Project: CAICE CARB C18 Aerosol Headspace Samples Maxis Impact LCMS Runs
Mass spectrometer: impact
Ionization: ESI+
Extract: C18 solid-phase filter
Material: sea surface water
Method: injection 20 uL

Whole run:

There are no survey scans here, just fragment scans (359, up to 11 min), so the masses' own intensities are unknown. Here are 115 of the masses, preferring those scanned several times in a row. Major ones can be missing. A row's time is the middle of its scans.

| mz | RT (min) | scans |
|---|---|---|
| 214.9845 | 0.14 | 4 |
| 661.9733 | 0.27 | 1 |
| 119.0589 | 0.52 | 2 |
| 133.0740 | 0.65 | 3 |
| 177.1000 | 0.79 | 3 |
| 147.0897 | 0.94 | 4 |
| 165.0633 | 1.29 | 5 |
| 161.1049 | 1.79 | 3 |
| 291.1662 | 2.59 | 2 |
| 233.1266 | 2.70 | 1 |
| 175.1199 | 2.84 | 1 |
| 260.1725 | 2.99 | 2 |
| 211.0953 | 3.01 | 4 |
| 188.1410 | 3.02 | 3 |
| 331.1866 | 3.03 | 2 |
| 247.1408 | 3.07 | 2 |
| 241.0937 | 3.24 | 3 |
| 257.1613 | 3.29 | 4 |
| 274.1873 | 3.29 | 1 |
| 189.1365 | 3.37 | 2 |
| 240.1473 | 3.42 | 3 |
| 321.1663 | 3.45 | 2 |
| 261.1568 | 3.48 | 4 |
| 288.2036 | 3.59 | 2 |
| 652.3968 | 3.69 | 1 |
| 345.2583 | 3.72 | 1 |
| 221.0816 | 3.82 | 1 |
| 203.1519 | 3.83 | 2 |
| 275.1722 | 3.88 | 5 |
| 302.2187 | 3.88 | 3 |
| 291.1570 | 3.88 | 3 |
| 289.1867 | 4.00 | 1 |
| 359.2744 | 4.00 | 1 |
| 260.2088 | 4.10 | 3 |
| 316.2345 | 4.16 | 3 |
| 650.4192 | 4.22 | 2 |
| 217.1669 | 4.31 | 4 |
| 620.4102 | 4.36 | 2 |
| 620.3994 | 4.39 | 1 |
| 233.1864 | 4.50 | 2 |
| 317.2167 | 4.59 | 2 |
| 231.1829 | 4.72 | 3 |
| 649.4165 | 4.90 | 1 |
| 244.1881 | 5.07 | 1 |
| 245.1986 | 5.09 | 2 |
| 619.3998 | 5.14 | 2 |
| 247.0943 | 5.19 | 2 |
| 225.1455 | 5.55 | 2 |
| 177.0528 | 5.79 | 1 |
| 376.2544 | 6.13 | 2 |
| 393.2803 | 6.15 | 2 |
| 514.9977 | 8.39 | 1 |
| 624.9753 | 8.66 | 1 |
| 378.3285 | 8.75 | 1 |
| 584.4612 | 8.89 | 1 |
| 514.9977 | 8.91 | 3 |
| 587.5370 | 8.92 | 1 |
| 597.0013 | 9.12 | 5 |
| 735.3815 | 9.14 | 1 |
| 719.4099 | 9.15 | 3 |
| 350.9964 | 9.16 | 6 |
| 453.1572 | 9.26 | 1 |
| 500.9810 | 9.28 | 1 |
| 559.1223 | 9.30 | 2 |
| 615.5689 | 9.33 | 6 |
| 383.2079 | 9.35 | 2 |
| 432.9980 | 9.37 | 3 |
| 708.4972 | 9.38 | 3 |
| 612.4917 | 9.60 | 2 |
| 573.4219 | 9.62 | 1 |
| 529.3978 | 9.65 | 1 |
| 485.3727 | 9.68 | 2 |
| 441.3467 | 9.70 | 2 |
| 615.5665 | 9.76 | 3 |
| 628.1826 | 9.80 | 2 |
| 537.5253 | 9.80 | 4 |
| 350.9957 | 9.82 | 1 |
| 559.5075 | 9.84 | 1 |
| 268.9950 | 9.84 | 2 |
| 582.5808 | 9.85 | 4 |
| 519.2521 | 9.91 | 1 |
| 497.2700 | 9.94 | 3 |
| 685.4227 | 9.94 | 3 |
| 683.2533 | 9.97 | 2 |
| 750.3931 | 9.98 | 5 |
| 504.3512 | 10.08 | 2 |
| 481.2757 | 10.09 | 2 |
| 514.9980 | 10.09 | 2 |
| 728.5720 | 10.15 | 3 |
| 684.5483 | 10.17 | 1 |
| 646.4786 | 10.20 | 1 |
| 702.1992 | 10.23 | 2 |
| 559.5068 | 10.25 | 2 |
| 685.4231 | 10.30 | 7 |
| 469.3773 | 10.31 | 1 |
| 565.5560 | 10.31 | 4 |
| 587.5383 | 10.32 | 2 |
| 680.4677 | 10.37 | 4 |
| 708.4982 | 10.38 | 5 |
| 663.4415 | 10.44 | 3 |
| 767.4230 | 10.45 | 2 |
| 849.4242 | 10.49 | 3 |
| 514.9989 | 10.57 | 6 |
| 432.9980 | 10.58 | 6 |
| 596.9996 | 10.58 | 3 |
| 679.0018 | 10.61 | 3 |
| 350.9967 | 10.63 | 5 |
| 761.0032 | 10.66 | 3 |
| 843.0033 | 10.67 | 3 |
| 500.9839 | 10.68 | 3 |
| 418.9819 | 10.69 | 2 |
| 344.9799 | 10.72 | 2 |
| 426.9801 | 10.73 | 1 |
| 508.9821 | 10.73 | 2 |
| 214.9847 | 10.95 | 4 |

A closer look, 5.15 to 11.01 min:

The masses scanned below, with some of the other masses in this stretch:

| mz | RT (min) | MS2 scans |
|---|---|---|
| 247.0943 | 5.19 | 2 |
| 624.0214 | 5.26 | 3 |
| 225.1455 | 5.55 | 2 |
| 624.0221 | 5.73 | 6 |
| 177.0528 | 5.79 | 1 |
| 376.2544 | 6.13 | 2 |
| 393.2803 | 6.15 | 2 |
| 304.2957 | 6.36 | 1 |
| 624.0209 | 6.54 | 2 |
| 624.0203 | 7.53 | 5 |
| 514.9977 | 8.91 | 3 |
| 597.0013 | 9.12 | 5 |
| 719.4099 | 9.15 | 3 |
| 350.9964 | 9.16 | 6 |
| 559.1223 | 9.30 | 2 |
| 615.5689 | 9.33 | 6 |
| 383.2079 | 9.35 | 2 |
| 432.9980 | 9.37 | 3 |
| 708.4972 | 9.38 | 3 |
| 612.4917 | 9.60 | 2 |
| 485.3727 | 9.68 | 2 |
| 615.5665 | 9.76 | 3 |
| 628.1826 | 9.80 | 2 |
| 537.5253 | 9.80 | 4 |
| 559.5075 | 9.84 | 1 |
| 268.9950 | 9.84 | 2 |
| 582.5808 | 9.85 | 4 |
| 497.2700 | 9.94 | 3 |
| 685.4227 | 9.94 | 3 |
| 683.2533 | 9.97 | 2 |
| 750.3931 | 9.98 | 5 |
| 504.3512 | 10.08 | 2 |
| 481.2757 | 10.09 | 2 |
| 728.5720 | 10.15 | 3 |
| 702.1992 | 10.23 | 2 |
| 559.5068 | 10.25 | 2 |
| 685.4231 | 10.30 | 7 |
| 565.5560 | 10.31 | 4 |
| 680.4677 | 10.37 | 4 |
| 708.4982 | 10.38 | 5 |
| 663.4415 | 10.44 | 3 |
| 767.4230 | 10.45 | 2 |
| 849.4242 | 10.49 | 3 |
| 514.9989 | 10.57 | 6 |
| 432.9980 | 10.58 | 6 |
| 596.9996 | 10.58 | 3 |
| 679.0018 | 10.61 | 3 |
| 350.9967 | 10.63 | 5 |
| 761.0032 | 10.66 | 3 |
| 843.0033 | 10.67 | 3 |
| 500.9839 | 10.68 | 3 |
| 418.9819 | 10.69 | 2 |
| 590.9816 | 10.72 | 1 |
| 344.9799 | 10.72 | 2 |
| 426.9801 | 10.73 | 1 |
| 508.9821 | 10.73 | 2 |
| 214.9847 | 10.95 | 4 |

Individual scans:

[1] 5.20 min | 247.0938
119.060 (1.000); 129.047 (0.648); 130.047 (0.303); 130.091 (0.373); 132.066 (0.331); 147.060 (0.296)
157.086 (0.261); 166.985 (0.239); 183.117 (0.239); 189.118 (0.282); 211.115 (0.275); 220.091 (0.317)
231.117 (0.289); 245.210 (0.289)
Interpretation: Tentative composition C15H11N4+. This scan alone may not settle the call.

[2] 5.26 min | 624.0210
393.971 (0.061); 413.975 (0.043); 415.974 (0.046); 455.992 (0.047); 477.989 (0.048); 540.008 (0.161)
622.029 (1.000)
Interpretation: Likely inorganic or metal-containing ion. This scan alone may not settle the call. Estimated probability 0.73.

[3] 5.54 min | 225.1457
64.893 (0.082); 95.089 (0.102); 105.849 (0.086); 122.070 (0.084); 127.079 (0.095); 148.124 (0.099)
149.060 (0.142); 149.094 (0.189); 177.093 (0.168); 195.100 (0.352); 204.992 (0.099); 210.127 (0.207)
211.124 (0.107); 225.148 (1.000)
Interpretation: Tentative composition C13H21O3+. This scan alone may not settle the call.

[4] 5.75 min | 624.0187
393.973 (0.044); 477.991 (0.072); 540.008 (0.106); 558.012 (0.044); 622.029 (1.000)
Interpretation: Likely inorganic or metal-containing ion. This scan alone may not settle the call. Estimated probability 0.77.

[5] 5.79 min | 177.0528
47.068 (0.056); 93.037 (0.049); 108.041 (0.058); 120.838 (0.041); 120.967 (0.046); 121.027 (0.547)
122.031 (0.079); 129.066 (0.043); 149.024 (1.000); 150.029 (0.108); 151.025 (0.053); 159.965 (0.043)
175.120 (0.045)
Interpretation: Ion formula C10H9O3+; adduct and structure open. This scan alone may not settle the call. Estimated probability 0.98.
Ranked candidates for C10H10O4 [M+H-H2O]+:
0.32 Monoethyl phthalate, CCOC(=O)c1ccccc1C(=O)O
0.68 not listed
Fragment ions:
149.024 C8H5O3+
121.027 C7H5O2+

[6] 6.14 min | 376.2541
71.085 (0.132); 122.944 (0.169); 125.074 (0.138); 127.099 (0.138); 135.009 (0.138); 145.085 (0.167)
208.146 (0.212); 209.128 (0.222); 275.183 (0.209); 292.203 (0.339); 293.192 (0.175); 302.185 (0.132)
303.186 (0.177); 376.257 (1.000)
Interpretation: Tentative composition C21H34N3O3+. This scan alone may not settle the call.

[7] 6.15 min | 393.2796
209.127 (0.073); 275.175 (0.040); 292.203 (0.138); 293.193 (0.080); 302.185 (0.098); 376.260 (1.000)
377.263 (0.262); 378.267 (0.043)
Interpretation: Tentatively CC(C)(C)C(=O)Nc1cc(NC(=O)C(C)(C)C)cc(NC(=O)C(C)(C)C)c1 (C21H33N3O3, [M+NH4]+). Estimated probability 0.64. Class: Benzene and substituted derivatives.
Ranked candidates for C21H33N3O3 [M+NH4]+:
0.64 CC(C)(C)C(=O)Nc1cc(NC(=O)C(C)(C)C)cc(NC(=O)C(C)(C)C)c1
0.05 N-[3,5-bis(2-methylbutanoylamino)phenyl]-2-methylbutanamide, CCC(C)C(=O)Nc1cc(NC(=O)C(C)CC)cc(NC(=O)C(C)CC)c1
0.31 not listed
Fragment ions:
376.260 C21H34N3O3+
292.203 C16H26N3O2+
275.175 C16H23N2O2+
209.127 C11H17N2O2+

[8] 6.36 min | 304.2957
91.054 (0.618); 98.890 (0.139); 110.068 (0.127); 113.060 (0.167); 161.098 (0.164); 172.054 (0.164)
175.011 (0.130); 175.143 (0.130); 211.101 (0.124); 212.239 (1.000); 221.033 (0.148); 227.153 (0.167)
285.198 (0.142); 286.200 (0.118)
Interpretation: Ion formula C21H38N+; adduct and structure open. This scan alone may not settle the call.

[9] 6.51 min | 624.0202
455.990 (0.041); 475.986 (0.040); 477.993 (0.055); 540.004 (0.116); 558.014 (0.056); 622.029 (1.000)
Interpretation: Likely inorganic or metal-containing ion. This scan alone may not settle the call. Estimated probability 0.77.

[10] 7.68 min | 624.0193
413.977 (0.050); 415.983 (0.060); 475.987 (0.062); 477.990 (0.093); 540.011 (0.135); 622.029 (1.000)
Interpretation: Likely inorganic or metal-containing ion. This scan alone may not settle the call. Estimated probability 0.77.

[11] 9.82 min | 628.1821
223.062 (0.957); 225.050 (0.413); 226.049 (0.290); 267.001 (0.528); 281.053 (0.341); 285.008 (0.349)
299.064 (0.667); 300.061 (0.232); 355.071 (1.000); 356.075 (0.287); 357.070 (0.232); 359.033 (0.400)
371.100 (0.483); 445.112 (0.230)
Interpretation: No formula scored well. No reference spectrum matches.

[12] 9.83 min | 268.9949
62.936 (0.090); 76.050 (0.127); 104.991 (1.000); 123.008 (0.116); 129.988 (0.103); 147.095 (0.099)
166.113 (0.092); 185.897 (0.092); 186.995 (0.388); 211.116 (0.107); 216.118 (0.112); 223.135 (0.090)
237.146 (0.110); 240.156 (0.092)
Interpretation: Reads as salt cluster ion (C6H9O6Na4+). This scan alone may not settle the call. Estimated probability 0.88.

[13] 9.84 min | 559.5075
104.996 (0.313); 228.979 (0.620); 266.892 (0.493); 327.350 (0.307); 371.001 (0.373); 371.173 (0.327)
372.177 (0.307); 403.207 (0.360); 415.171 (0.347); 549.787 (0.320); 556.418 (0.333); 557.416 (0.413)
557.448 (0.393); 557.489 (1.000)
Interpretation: Ion formula C34H68N2NaO2+; adduct and structure open. This ion alone may not settle the call.

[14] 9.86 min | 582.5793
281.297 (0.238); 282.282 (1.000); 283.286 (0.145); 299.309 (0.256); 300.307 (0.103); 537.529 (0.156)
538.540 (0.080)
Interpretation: Formula candidates: C37H76NO3+, score 0.33. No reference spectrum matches.

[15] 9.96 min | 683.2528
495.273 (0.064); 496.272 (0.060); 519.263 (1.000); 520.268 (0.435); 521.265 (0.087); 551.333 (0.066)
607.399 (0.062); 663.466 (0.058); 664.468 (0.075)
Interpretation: Formula candidates: C32H43O16+, score 0.32. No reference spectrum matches.

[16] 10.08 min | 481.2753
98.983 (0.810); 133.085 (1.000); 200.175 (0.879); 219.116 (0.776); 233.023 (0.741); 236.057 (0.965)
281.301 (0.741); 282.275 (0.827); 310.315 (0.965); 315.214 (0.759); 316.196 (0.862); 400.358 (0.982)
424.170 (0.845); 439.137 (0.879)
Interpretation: Tentative composition C30H38N2NaO2+. This ion alone may not settle the call.

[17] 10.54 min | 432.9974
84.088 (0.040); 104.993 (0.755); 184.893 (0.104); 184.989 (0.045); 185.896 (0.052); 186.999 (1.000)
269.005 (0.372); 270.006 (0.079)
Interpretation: Reads as salt cluster ion (C10H15O10Na6+). This scan alone may not settle the call. Estimated probability 0.66.

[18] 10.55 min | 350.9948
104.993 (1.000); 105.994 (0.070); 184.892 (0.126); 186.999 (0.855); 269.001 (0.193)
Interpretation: Formula candidates: C10H8KN4O8+, score 0.10. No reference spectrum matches.

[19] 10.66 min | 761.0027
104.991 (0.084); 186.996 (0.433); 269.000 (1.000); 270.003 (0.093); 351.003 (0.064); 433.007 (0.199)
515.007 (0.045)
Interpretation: Reads as salt cluster ion (C18H27O18Na10+). Estimated probability 0.63.

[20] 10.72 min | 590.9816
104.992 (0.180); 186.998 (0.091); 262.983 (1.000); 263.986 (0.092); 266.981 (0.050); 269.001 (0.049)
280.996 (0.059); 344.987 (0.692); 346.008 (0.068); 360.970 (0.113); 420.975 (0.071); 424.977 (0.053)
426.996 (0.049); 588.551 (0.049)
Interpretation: Likely inorganic or metal-containing ion. This scan alone may not settle the call. Estimated probability 0.65.

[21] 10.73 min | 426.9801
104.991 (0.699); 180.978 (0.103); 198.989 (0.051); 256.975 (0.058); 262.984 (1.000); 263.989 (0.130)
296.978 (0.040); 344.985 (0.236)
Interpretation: Likely inorganic or metal-containing ion. Estimated probability 0.80.

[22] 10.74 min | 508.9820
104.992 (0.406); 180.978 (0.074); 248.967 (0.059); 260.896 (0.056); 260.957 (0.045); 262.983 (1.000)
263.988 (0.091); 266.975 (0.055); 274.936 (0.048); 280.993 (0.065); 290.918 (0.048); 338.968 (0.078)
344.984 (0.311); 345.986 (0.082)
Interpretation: Likely inorganic or metal-containing ion. Estimated probability 0.80.

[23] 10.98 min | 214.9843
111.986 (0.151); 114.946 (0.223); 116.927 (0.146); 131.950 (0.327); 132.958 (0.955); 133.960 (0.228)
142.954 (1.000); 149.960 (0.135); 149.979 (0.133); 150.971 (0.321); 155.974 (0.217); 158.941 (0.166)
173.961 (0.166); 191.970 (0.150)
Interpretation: Likely inorganic or metal-containing ion. Estimated probability 0.80.

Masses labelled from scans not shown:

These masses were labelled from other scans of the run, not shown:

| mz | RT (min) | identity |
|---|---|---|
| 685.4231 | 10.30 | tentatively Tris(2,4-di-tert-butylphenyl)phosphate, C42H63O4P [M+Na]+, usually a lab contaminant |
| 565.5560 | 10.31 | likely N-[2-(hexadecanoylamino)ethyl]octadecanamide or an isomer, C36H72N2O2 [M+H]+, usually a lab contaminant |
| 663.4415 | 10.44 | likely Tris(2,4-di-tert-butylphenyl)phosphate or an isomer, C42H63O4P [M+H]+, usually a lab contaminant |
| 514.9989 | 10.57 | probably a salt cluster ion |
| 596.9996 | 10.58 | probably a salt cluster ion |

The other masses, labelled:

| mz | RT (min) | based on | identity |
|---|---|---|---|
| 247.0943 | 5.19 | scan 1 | tentatively C15H11N4+ |
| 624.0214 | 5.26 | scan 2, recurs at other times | probably an inorganic or metal-containing ion (perhaps background, or a peak's tail) |
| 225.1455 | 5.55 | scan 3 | tentatively C13H21O3+ |
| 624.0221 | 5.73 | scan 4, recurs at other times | probably an inorganic or metal-containing ion (perhaps background, or a peak's tail) |
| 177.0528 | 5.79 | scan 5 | probably C10H9O3+ |
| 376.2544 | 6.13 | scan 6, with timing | probably [M+H]+ of the molecule that gives 393.2803 (C21H33N3O3), usually a lab contaminant |
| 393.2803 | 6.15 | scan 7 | tentatively CC(C)(C)C(=O)Nc1cc(NC(=O)C(C)(C)C)cc(NC(=O)C(C)(C)C)c1, C21H33N3O3 [M+NH4]+, usually a lab contaminant |
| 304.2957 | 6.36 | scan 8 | probably C21H38N+ |
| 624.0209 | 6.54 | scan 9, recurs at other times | probably an inorganic or metal-containing ion (perhaps background, or a peak's tail) |
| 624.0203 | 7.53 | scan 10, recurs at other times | probably an inorganic or metal-containing ion (perhaps background, or a peak's tail) |
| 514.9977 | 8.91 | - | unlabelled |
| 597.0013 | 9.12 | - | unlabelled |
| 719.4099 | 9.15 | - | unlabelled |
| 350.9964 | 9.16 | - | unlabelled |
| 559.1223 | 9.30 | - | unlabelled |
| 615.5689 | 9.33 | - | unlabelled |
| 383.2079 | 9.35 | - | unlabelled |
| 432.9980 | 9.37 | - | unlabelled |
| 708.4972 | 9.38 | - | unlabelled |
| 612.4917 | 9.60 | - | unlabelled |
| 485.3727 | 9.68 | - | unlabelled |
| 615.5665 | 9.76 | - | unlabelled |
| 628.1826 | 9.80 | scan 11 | unlabelled |
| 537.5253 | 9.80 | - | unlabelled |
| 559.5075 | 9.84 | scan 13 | probably C34H68N2NaO2+ |
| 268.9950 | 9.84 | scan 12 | probably a salt cluster ion |
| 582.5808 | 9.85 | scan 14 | unlabelled |
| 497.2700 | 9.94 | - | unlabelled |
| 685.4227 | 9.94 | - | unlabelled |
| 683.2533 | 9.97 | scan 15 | unlabelled |
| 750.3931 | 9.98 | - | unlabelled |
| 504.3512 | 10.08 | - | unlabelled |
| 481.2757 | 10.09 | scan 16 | tentatively C30H38N2NaO2+ |
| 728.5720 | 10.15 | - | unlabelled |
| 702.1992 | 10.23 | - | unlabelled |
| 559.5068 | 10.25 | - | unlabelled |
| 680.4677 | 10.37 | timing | probably [M+NH4]+ of the molecule that gives 663.4415 (likely Tris(2,4-di-tert-butylphenyl)phosphate or an isomer), usually a lab contaminant |
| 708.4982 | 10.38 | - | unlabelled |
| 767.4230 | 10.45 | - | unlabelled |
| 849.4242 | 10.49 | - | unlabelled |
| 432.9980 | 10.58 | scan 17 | probably a salt cluster ion |
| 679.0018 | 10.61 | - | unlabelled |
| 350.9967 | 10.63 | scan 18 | unlabelled |
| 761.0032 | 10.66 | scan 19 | probably a salt cluster ion |
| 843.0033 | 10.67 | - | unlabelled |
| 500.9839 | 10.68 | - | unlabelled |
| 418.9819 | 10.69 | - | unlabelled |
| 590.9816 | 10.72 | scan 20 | probably an inorganic or metal-containing ion |
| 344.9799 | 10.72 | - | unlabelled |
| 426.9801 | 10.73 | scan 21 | probably an inorganic or metal-containing ion |
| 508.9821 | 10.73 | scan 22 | probably an inorganic or metal-containing ion |
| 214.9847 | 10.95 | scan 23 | probably an inorganic or metal-containing ion |

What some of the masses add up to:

- At 6.15 min, 2 masses probably come from one molecule, tentatively CC(C)(C)C(=O)Nc1cc(NC(=O)C(C)(C)C)cc(NC(=O)C(C)(C)C)c1 (C21H33N3O3), usually a lab contaminant: 393.2803 [M+NH4]+ and 376.2544 [M+H]+.
- At 10.44 min, 2 masses probably come from one molecule, likely Tris(2,4-di-tert-butylphenyl)phosphate or an isomer (C42H63O4P), usually a lab contaminant: 663.4415 [M+H]+ and 680.4677 [M+NH4]+.